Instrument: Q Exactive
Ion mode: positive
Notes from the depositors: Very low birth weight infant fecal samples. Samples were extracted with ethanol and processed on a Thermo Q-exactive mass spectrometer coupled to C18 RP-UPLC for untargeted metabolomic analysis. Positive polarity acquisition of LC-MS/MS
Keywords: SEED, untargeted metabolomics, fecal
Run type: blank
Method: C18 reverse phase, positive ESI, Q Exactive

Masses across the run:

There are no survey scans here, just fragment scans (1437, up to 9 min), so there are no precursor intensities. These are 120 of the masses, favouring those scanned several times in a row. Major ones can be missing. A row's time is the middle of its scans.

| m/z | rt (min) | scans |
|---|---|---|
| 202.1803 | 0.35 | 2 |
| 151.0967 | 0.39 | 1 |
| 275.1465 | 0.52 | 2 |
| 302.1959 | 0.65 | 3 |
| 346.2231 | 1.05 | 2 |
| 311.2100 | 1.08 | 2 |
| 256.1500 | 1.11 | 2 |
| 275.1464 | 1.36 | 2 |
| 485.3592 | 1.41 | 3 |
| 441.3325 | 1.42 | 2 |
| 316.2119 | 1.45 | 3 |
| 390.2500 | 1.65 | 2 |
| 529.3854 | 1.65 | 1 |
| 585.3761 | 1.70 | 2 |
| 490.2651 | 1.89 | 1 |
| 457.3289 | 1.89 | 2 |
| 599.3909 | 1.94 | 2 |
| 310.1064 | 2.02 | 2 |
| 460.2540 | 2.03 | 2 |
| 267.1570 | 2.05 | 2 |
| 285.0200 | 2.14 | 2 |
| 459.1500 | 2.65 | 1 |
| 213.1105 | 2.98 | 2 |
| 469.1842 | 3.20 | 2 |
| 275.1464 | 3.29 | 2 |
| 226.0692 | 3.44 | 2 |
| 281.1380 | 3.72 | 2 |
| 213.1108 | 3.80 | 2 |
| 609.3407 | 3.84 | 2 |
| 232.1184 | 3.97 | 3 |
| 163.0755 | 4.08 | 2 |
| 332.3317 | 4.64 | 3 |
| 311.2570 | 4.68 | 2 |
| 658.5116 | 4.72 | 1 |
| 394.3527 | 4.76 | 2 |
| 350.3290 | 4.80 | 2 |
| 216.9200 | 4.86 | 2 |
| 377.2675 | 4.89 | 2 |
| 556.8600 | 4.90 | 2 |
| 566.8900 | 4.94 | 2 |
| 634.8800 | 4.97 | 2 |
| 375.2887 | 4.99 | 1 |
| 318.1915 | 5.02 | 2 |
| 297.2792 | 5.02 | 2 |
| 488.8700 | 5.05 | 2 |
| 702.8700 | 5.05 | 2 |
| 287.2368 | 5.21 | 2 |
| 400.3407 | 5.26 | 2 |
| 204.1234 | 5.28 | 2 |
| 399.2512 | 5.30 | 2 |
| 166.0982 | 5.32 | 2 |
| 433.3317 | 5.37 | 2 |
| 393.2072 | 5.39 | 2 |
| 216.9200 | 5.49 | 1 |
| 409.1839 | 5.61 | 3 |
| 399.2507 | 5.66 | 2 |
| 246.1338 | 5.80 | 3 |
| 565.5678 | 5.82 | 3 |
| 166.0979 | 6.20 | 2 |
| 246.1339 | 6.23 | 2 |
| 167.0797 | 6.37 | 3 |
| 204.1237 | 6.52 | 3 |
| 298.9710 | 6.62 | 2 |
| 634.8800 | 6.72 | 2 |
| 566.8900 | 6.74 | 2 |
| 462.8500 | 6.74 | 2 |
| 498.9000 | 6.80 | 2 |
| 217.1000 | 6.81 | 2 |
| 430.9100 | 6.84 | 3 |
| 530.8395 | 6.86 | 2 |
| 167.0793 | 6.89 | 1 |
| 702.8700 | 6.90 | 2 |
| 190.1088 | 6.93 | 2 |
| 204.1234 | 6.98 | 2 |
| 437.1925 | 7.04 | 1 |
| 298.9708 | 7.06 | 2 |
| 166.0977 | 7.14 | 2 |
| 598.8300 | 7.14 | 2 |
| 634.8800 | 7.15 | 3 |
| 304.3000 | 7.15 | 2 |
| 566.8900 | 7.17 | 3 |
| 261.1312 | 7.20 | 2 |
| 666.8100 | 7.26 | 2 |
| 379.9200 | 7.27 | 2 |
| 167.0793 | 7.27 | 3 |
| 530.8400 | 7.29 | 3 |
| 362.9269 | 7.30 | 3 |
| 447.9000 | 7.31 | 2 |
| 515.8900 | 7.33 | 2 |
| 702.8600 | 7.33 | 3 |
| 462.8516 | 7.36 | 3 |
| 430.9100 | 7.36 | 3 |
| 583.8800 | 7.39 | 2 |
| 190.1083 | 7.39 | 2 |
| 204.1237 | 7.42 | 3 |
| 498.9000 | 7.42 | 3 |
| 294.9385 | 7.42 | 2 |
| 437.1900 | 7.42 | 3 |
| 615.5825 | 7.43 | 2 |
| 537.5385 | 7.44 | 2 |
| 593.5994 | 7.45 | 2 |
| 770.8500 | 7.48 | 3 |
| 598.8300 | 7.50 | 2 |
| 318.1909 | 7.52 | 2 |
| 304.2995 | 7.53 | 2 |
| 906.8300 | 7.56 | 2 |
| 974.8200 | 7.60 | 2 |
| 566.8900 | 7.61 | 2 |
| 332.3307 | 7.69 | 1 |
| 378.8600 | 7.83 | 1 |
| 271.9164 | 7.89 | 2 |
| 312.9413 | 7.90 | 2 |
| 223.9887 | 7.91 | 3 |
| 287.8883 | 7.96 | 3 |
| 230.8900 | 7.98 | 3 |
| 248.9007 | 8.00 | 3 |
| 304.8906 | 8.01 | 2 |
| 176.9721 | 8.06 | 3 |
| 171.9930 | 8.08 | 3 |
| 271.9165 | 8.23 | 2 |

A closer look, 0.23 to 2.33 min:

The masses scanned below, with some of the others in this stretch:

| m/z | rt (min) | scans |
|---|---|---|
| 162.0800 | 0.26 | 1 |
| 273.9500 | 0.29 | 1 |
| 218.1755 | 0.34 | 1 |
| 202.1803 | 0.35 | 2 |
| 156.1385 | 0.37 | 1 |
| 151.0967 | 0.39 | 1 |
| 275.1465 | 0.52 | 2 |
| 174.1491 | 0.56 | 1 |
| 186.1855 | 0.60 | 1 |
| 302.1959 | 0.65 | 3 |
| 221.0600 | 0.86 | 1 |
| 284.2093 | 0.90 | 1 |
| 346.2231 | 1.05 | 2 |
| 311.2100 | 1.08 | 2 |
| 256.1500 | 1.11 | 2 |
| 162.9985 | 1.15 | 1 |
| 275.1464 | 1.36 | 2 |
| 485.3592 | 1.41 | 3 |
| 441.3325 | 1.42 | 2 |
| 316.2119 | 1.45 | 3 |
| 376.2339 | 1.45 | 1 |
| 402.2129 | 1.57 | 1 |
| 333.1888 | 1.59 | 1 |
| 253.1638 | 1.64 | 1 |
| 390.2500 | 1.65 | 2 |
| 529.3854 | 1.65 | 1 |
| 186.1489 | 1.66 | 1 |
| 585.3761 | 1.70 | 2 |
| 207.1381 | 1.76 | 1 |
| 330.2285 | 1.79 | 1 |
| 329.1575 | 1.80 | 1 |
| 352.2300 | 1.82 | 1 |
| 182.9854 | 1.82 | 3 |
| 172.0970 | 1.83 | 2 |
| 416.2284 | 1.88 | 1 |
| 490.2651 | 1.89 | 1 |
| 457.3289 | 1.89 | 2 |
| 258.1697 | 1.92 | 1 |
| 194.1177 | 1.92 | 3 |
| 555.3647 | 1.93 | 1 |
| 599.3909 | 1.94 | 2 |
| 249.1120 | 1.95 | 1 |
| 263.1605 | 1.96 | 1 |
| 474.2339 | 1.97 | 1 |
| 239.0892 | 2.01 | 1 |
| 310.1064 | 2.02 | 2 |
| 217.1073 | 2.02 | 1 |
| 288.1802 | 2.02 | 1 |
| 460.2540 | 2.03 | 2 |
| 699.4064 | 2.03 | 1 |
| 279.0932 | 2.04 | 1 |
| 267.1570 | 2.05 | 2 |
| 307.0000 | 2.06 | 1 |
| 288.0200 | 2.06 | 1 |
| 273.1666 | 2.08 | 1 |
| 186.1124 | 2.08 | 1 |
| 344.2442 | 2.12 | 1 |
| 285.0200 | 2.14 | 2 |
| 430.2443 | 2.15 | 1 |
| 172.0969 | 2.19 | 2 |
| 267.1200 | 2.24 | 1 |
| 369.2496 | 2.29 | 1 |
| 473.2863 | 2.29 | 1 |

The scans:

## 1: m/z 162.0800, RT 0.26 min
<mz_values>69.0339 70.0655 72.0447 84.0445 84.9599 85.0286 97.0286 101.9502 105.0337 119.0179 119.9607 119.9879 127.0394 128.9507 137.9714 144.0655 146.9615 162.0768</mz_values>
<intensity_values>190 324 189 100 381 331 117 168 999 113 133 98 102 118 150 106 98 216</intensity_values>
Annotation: Fragments with one fitting formula: 70.0655 C4H8N+. Often a marker: 70.0655 (proline immonium); isomers are possible. No formula scored well. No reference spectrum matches.

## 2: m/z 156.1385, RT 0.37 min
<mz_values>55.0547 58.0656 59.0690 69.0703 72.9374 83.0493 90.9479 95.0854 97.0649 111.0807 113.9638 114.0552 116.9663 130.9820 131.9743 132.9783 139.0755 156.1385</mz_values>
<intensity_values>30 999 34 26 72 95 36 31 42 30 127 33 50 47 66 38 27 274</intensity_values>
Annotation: [M+H]+ of C9H17NO, probably Triacetonamine, CC1(C)CC(=O)CC(C)(C)N1. (p = 0.83). Likely class: Piperidines.
Chance of each structure for C9H17NO [M+H]+:
- 0.83 Triacetonamine, CC1(C)CC(=O)CC(C)(C)N1
- 0.17 other
Peak assignments:
- 58.0656 C3H8N+ (C6H10O lost)
- 83.0493 C5H7O+ (C4H11N lost)
- 97.0649 C6H9O+ (C3H9N lost)
- 156.1385 C9H18NO+ (precursor)

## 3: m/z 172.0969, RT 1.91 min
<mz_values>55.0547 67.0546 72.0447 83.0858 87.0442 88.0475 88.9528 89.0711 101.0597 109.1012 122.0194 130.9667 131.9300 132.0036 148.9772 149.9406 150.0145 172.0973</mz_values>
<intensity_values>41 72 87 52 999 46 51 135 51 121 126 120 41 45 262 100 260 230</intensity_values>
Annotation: Tentative composition C8H14NO3+.

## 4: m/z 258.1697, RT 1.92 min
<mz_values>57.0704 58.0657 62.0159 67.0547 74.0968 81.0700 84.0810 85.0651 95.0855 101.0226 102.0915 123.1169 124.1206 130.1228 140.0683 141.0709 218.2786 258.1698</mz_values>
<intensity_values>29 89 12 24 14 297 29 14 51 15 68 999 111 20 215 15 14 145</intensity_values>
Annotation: Likely formula C13H20O4 ([M+NH4]+, ion C13H24NO4+). (p = 0.80).
Peak assignments:
- 81.0700 C6H9+ (C7H15NO4 lost)
- 95.0855 C7H11+ (C6H13NO4 lost)
- 123.1169 C9H15+ (C4H9NO4 lost)
- 258.1698 C13H24NO4+ (precursor)

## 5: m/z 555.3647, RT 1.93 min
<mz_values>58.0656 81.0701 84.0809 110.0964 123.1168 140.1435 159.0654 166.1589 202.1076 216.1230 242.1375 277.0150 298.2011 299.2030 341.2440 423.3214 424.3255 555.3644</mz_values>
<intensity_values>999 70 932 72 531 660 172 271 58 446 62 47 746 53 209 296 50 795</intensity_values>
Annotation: Likely formula C29H50N2O8 ([M+H]+, ion C29H51N2O8+). (p = 0.90).
Peak assignments:
- 58.0656 C3H8N+
- 81.0701 C6H9+
- 84.0809 C5H10N+
- 110.0964 C7H12N+
- 123.1168 C9H15+
- 140.1435 C9H18N+
- 159.0654 C7H11O4+
- 166.1589 C11H20N+
- 202.1076 C9H16NO4+
- 216.1230 C10H18NO4+
- 242.1375 C12H20NO4+
- 298.2011 C16H28NO4+
- 341.2440 C18H33N2O4+
- 423.3214 C24H43N2O4+ (C5H8O4 lost)
- 555.3644 C29H51N2O8+ (precursor)

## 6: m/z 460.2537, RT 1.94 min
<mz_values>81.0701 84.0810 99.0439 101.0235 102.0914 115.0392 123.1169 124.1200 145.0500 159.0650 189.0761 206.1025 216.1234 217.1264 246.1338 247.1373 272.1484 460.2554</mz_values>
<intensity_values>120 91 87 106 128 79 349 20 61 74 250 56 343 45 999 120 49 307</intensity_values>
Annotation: Likely formula C22H37NO9 ([M+H]+, ion C22H38NO9+). (p = 0.87).
Chance of each structure for C22H37NO9 [M+H]+:
- 0.20 COC(=O)CCC(=O)OC1CC(C)(C)N(CCOC(=O)CCC(=O)OCCO)C(C)(C)C1 (in silico)
- 0.80 other
Peak assignments:
- 81.0701 C6H9+
- 84.0810 C5H10N+
- 99.0439 C5H7O2+
- 101.0235 C4H5O3+
- 102.0914 C5H12NO+
- 115.0392 C5H7O3+
- 123.1169 C9H15+
- 145.0500 C6H9O4+
- 159.0650 C7H11O4+
- 189.0761 C8H13O5+
- 206.1025 C8H16NO5+
- 216.1234 C10H18NO4+
- 246.1338 C11H20NO5+
- 272.1484 C13H22NO5+ (C9H16O4 lost)
- 460.2554 C22H38NO9+ (precursor)

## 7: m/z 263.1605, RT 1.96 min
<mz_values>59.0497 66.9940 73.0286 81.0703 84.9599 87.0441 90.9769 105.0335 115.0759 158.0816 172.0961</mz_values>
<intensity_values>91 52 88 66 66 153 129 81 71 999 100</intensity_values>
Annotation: Tentative composition C11H23N2O5+. Another ion of the same compound would help confirm this. (p = 0.80).
Peak assignments:
- 59.0497 C3H7O+
- 73.0286 C3H5O2+ (C8H18N2O3 lost)
- 81.0703 C6H9+ (C5H14N2O5 lost)
- 87.0441 C4H7O2+ (C7H16N2O3 lost)
- 105.0335 C7H5O+
- 115.0759 C6H11O2+ (C5H12N2O3 lost)
- 158.0816 C7H12NO3+ (C4H11NO2 lost)
- 172.0961 C8H14NO3+ (C3H9NO2 lost)

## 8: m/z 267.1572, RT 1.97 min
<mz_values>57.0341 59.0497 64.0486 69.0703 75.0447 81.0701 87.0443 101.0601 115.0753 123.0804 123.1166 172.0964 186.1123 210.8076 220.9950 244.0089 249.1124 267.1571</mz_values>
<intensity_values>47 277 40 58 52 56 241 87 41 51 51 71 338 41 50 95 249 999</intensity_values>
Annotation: Tentative composition C13H24NaO4+. A better scan would help confirm this. (p = 0.80).
Peak assignments:
- 57.0341 C3H5O+
- 59.0497 C3H7O+
- 69.0703 C5H9+ (C8H15NaO4 lost)
- 75.0447 C3H7O2+ (C10H17NaO2 lost)
- 81.0701 C6H9+ (C7H15NaO4 lost)
- 87.0443 C4H7O2+ (C9H17NaO2 lost)
- 101.0601 C5H9O2+ (C8H15NaO2 lost)
- 115.0753 C6H11O2+ (C7H13NaO2 lost)
- 123.0804 C8H11O+
- 123.1166 C9H15+ (C4H9NaO4 lost)
- 267.1571 C13H24NaO4+ (precursor)

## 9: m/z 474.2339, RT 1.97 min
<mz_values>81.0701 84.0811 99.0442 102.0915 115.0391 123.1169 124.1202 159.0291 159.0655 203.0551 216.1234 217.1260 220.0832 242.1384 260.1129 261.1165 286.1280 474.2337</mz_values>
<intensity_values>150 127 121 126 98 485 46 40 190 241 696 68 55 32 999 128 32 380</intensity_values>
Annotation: Tentative composition C22H36NO10+. (p = 0.70).
Peak assignments:
- 81.0701 C6H9+
- 84.0811 C5H10N+
- 99.0442 C5H7O2+
- 102.0915 C5H12NO+
- 115.0391 C5H7O3+
- 123.1169 C9H15+
- 159.0655 C7H11O4+
- 203.0551 C8H11O6+
- 216.1234 C10H18NO4+
- 260.1129 C11H18NO6+
- 474.2337 C22H36NO10+ (precursor)

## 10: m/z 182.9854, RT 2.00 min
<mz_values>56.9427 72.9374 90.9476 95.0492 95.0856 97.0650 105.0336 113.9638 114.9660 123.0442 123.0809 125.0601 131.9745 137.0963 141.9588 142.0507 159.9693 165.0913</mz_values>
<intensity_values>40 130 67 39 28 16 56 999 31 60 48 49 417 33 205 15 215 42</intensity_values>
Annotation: Reads as inorganic or metal-containing ion. (p = 0.80)

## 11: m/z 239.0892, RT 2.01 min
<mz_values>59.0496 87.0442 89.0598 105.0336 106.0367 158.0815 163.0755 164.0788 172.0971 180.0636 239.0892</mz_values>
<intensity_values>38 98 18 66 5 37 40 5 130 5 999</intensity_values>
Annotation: Composition C10H16NaO5+; not identified further. Another ion of the same compound would help confirm this. (p = 0.97).
Peak assignments:
- 59.0496 C3H7O+ (C7H9NaO4 lost)
- 87.0442 C4H7O2+ (C6H9NaO3 lost)
- 89.0598 C4H9O2+ (C6H7NaO3 lost)
- 105.0336 C7H5O+
- 163.0755 C10H11O2+
- 239.0892 C10H16NaO5+ (precursor)

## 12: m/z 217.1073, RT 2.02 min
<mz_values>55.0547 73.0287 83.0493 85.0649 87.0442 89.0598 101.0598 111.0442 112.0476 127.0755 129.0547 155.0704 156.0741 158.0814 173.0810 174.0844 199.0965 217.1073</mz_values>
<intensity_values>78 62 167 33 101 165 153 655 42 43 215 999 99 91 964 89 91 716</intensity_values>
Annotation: [M+H]+ of C10H16O5; best candidate, uncertain: Lactone G (AA-DEG), O=C1CCCCC(=O)OCCOCCO1. (p = 0.63).
Chance of each structure for C10H16O5 [M+H]+:
- 0.63 Lactone G (AA-DEG), O=C1CCCCC(=O)OCCOCCO1
- 0.37 other
Peak assignments:
- 55.0547 C4H7+ (C6H10O5 lost)
- 73.0287 C3H5O2+ (C7H12O3 lost)
- 83.0493 C5H7O+ (C5H10O4 lost)
- 87.0442 C4H7O2+ (C6H10O3 lost)
- 89.0598 C4H9O2+ (C6H8O3 lost)
- 101.0598 C5H9O2+ (C5H8O3 lost)
- 111.0442 C6H7O2+ (C4H10O3 lost)
- 127.0755 C7H11O2+ (C3H6O3 lost)
- 129.0547 C6H9O3+ (C4H8O2 lost)
- 155.0704 C8H11O3+ (C2H6O2 lost)
- 173.0810 C8H13O4+ (C2H4O lost)
- 199.0965 C10H15O4+ (H2O lost)
- 217.1073 C10H17O5+ (precursor)

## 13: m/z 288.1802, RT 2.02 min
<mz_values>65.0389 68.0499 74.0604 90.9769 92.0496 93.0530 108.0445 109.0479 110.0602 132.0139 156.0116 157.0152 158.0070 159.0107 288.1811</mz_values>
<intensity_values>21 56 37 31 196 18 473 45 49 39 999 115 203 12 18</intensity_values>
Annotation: Composition C14H26NO5+; not identified further. A better scan would help confirm this.

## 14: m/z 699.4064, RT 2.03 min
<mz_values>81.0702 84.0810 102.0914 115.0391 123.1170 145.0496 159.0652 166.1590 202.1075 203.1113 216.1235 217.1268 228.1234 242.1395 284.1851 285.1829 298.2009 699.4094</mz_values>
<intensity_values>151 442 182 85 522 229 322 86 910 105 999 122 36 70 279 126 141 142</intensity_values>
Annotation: Fragments with one fitting formula: 166.1590 C11H20N+, 123.1170 C9H15+, 115.0391 C5H7O3+, 84.0810 C5H10N+, 81.0702 C6H9+. Often a marker: 84.0810 (lysine or pipecolate immonium); isomers are possible. No formula scored well. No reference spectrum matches.

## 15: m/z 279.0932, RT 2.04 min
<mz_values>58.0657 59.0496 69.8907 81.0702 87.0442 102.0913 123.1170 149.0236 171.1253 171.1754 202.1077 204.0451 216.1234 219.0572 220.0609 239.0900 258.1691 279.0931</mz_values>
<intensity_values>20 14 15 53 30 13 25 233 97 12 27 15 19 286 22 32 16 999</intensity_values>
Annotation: Composition C18H16OP+; not identified further. A better scan would help confirm this.

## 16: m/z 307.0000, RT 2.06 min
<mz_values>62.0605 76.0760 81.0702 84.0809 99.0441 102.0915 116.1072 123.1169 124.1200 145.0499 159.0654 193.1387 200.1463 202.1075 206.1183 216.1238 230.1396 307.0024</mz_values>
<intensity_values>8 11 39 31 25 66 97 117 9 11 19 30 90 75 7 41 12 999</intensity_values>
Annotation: Fragments with one fitting formula: 84.0809 C5H10N+, 81.0702 C6H9+, 76.0760 C3H10NO+, 62.0605 C2H8NO+. Often a marker: 84.0809 (lysine or pipecolate immonium); isomers are possible. No formula scored well. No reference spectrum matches.

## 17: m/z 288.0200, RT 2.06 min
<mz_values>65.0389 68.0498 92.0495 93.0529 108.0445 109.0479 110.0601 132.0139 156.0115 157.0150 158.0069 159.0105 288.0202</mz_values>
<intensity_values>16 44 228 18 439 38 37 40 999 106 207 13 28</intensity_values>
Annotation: [M+H]+ of C10H10ClN3O3S; best candidate, uncertain: Cc1onc(NS(=O)(=O)c2ccc(N)cc2)c1Cl. (p = 0.67).
Chance of each structure for C10H10ClN3O3S [M+H]+:
- 0.67 Cc1onc(NS(=O)(=O)c2ccc(N)cc2)c1Cl
- 0.33 other
Peak assignments:
- 68.0498 C4H6N+
- 92.0495 C6H6N+ (C4H5ClN2O3S lost)
- 108.0445 C6H6NO+ (C4H5ClN2O2S lost)
- 156.0115 C6H6NO2S+ (C4H5ClN2O lost)
- 288.0202 C10H11ClN3O3S+ (precursor)

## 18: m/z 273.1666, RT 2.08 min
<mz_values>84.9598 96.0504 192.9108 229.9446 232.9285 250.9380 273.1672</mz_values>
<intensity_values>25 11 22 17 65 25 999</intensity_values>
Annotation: Reads as inorganic or metal-containing ion. A better scan would help confirm this. (p = 0.77)

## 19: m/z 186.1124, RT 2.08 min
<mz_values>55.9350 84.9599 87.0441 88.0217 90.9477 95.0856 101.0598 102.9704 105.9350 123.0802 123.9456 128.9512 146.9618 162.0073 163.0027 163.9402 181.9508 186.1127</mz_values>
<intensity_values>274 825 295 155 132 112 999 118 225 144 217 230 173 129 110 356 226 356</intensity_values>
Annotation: Tentative composition C9H16NO3+. Another ion of the same compound would help confirm this. Some main peaks are unassigned, so the spectrum may be mixed.

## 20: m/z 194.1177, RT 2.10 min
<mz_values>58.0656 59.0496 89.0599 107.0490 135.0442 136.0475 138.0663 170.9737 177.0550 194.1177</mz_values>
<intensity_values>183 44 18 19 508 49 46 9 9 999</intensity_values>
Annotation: [M]+ of C11H16NO2; a weak lead is (4-carboxyphenyl)methyl-trimethylazanium, C[N+](C)(C)Cc1ccc(C(=O)O)cc1 or something close to it. (p = 0.52).
Chance of each structure for C11H16NO2 [M]+:
- 0.39 (4-carboxyphenyl)methyl-trimethylazanium, C[N+](C)(C)Cc1ccc(C(=O)O)cc1
- 0.06 (3-carboxyphenyl)methyl-trimethylazanium, C[N+](C)(C)Cc1cccc(C(=O)O)c1
- 0.55 other
Peak assignments:
- 58.0656 C3H8N+ (C8H8O2 lost)
- 59.0496 C3H7O+ (C8H9NO lost)
- 135.0442 C8H7O2+ (C3H9N lost)
- 194.1177 C11H16NO2+ (precursor)

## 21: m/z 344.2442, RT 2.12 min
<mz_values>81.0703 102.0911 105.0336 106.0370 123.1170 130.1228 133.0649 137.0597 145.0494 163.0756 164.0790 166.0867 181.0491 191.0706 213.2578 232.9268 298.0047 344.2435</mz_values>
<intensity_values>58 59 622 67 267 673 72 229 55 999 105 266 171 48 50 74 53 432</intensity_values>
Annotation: Likely formula C18H33NO5 ([M+H]+, ion C18H34NO5+). A better scan would help confirm this. (p = 0.86).
Peak assignments:
- 81.0703 C6H9+
- 102.0911 C5H12NO+
- 105.0336 C7H5O+
- 123.1170 C9H15+
- 130.1228 C7H16NO+
- 133.0649 C9H9O+
- 137.0597 C8H9O2+
- 145.0494 C6H9O4+ (C12H25NO lost)
- 163.0756 C10H11O2+
- 166.0867 C9H12NO2+
- 181.0491 C9H9O4+
- 213.2578 C15H33+ (C3HNO5 lost)
- 344.2435 C18H34NO5+ (precursor)

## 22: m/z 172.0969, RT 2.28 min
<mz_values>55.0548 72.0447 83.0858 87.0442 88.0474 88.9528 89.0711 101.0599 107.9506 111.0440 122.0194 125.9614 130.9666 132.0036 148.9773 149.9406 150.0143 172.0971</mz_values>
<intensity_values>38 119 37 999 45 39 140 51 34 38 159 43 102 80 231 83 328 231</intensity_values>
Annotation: Tentative composition C8H14NO3+. (p = 0.72).
Peak assignments:
- 72.0447 C3H6NO+ (C5H8O2 lost)
- 87.0442 C4H7O2+ (C4H7NO lost)
- 101.0599 C5H9O2+ (C3H5NO lost)
- 172.0971 C8H14NO3+ (precursor)

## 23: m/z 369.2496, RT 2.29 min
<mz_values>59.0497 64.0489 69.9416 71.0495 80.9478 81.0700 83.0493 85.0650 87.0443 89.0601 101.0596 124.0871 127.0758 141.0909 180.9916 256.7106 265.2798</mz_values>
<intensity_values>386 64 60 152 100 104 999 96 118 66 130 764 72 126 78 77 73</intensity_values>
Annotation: Tentative composition C17H37O8+. A better scan would help confirm this. (p = 0.74).
Chance of each structure for C17H36O8 [M+H]+:
- 0.07 CC(C)OCCOCCOCCOCCOCCOCCOCCO
- 0.06 CCCOCCOCCOCCOCCOCCOCCOCCO
- 0.87 other
Peak assignments:
- 59.0497 C3H7O+
- 71.0495 C4H7O+
- 81.0700 C6H9+
- 83.0493 C5H7O+
- 85.0650 C5H9O+
- 87.0443 C4H7O2+
- 89.0601 C4H9O2+
- 101.0596 C5H9O2+
- 127.0758 C7H11O2+
- 141.0909 C8H13O2+

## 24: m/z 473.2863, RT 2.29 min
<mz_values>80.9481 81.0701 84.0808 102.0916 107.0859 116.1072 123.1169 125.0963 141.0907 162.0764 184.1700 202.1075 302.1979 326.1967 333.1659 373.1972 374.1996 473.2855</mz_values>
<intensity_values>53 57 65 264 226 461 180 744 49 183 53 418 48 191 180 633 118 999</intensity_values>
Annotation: Fragments with one fitting formula: 123.1169 C9H15+, 107.0859 C8H11+, 84.0808 C5H10N+, 81.0701 C6H9+. Candidate ion formulas, none certain: C23H41N2O8+, score 0.24. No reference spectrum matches.

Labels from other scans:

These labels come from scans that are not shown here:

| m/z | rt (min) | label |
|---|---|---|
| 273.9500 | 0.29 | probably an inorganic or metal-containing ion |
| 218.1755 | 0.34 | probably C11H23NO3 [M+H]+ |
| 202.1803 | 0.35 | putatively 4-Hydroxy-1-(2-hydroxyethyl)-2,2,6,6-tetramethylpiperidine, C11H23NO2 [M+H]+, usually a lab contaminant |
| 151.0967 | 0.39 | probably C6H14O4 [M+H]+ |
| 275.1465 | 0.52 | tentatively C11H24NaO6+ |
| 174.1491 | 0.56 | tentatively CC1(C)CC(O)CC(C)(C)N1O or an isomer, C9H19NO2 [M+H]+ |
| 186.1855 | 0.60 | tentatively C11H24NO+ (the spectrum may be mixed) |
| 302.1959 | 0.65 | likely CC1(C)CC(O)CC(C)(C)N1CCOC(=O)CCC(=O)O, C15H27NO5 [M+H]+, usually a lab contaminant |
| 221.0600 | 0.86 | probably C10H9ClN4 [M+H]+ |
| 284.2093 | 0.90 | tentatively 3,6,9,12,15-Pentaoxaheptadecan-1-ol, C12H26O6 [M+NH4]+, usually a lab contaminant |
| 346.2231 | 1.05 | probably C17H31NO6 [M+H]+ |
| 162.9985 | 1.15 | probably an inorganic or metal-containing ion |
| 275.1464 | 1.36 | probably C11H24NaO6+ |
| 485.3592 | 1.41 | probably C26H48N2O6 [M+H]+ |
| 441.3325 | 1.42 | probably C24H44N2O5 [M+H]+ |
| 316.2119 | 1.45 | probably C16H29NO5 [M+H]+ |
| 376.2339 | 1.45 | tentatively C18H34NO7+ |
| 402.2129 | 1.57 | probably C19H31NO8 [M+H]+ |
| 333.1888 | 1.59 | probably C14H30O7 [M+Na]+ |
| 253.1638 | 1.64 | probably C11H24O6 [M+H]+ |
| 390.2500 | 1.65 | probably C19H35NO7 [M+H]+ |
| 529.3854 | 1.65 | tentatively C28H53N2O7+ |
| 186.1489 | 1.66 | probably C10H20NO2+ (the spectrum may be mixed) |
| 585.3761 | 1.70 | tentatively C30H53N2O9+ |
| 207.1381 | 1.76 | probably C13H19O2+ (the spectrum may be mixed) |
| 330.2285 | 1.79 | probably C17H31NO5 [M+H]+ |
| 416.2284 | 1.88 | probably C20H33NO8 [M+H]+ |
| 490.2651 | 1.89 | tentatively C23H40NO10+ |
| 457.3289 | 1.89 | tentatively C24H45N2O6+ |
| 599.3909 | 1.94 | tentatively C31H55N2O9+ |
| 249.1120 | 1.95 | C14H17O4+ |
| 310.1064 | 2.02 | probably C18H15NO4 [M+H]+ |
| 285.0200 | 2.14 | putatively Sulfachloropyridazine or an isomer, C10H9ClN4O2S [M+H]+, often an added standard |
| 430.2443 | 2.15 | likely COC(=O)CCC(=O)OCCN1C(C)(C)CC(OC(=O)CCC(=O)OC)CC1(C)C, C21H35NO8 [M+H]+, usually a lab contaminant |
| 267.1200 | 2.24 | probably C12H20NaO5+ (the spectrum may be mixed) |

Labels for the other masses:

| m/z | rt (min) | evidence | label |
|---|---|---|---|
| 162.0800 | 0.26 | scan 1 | no label |
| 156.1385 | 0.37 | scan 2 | likely Triacetonamine, C9H17NO [M+H]+, usually a lab contaminant |
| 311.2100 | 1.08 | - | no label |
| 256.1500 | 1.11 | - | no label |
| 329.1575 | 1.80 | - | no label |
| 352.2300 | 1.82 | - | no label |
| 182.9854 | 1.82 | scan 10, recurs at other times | probably an inorganic or metal-containing ion (perhaps background, or a peak's tail) |
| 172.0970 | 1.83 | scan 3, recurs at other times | tentatively C8H14NO3+ (perhaps background, or a peak's tail) |
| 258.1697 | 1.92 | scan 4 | probably C13H20O4 [M+NH4]+ |
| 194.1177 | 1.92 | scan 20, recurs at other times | tentatively (4-carboxyphenyl)methyl-trimethylazanium or an isomer, C11H16NO2 [M]+, usually a lab contaminant (perhaps background, or a peak's tail) |
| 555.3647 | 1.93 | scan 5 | probably C29H50N2O8 [M+H]+ |
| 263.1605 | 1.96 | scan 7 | tentatively C11H23N2O5+ |
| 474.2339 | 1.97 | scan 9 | tentatively C22H36NO10+ |
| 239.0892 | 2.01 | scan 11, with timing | probably [M+Na]+ of the molecule that gives 217.1073 (tentatively Lactone G (AA-DEG)), usually a lab contaminant |
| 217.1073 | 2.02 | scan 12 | tentatively Lactone G (AA-DEG), C10H16O5 [M+H]+, usually a lab contaminant |
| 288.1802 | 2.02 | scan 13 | probably C14H26NO5+ |
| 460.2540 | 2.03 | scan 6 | probably C22H37NO9 [M+H]+ |
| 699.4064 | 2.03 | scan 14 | no label |
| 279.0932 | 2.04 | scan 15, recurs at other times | probably C18H16OP+ (perhaps background, or a peak's tail) |
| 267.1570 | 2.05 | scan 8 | tentatively C13H24NaO4+ |
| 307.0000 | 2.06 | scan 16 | no label |
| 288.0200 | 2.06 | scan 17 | tentatively Cc1onc(NS(=O)(=O)c2ccc(N)cc2)c1Cl, C10H10ClN3O3S [M+H]+, often an added standard |
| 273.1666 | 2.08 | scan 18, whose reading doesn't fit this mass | no label |
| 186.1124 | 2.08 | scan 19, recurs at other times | tentatively C9H16NO3+ (the spectrum may be mixed) (perhaps background, or a peak's tail) |
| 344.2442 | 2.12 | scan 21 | probably C18H33NO5 [M+H]+ |
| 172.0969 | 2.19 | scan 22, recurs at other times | tentatively C8H14NO3+ (perhaps background, or a peak's tail) |
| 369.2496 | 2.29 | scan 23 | tentatively C17H37O8+ |
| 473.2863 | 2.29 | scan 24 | no label |

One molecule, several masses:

- At 2.02 min, 2 masses probably come from one molecule, tentatively Lactone G (AA-DEG) (C10H16O5), usually a lab contaminant: 217.1073 [M+H]+ and 239.0892 [M+Na]+.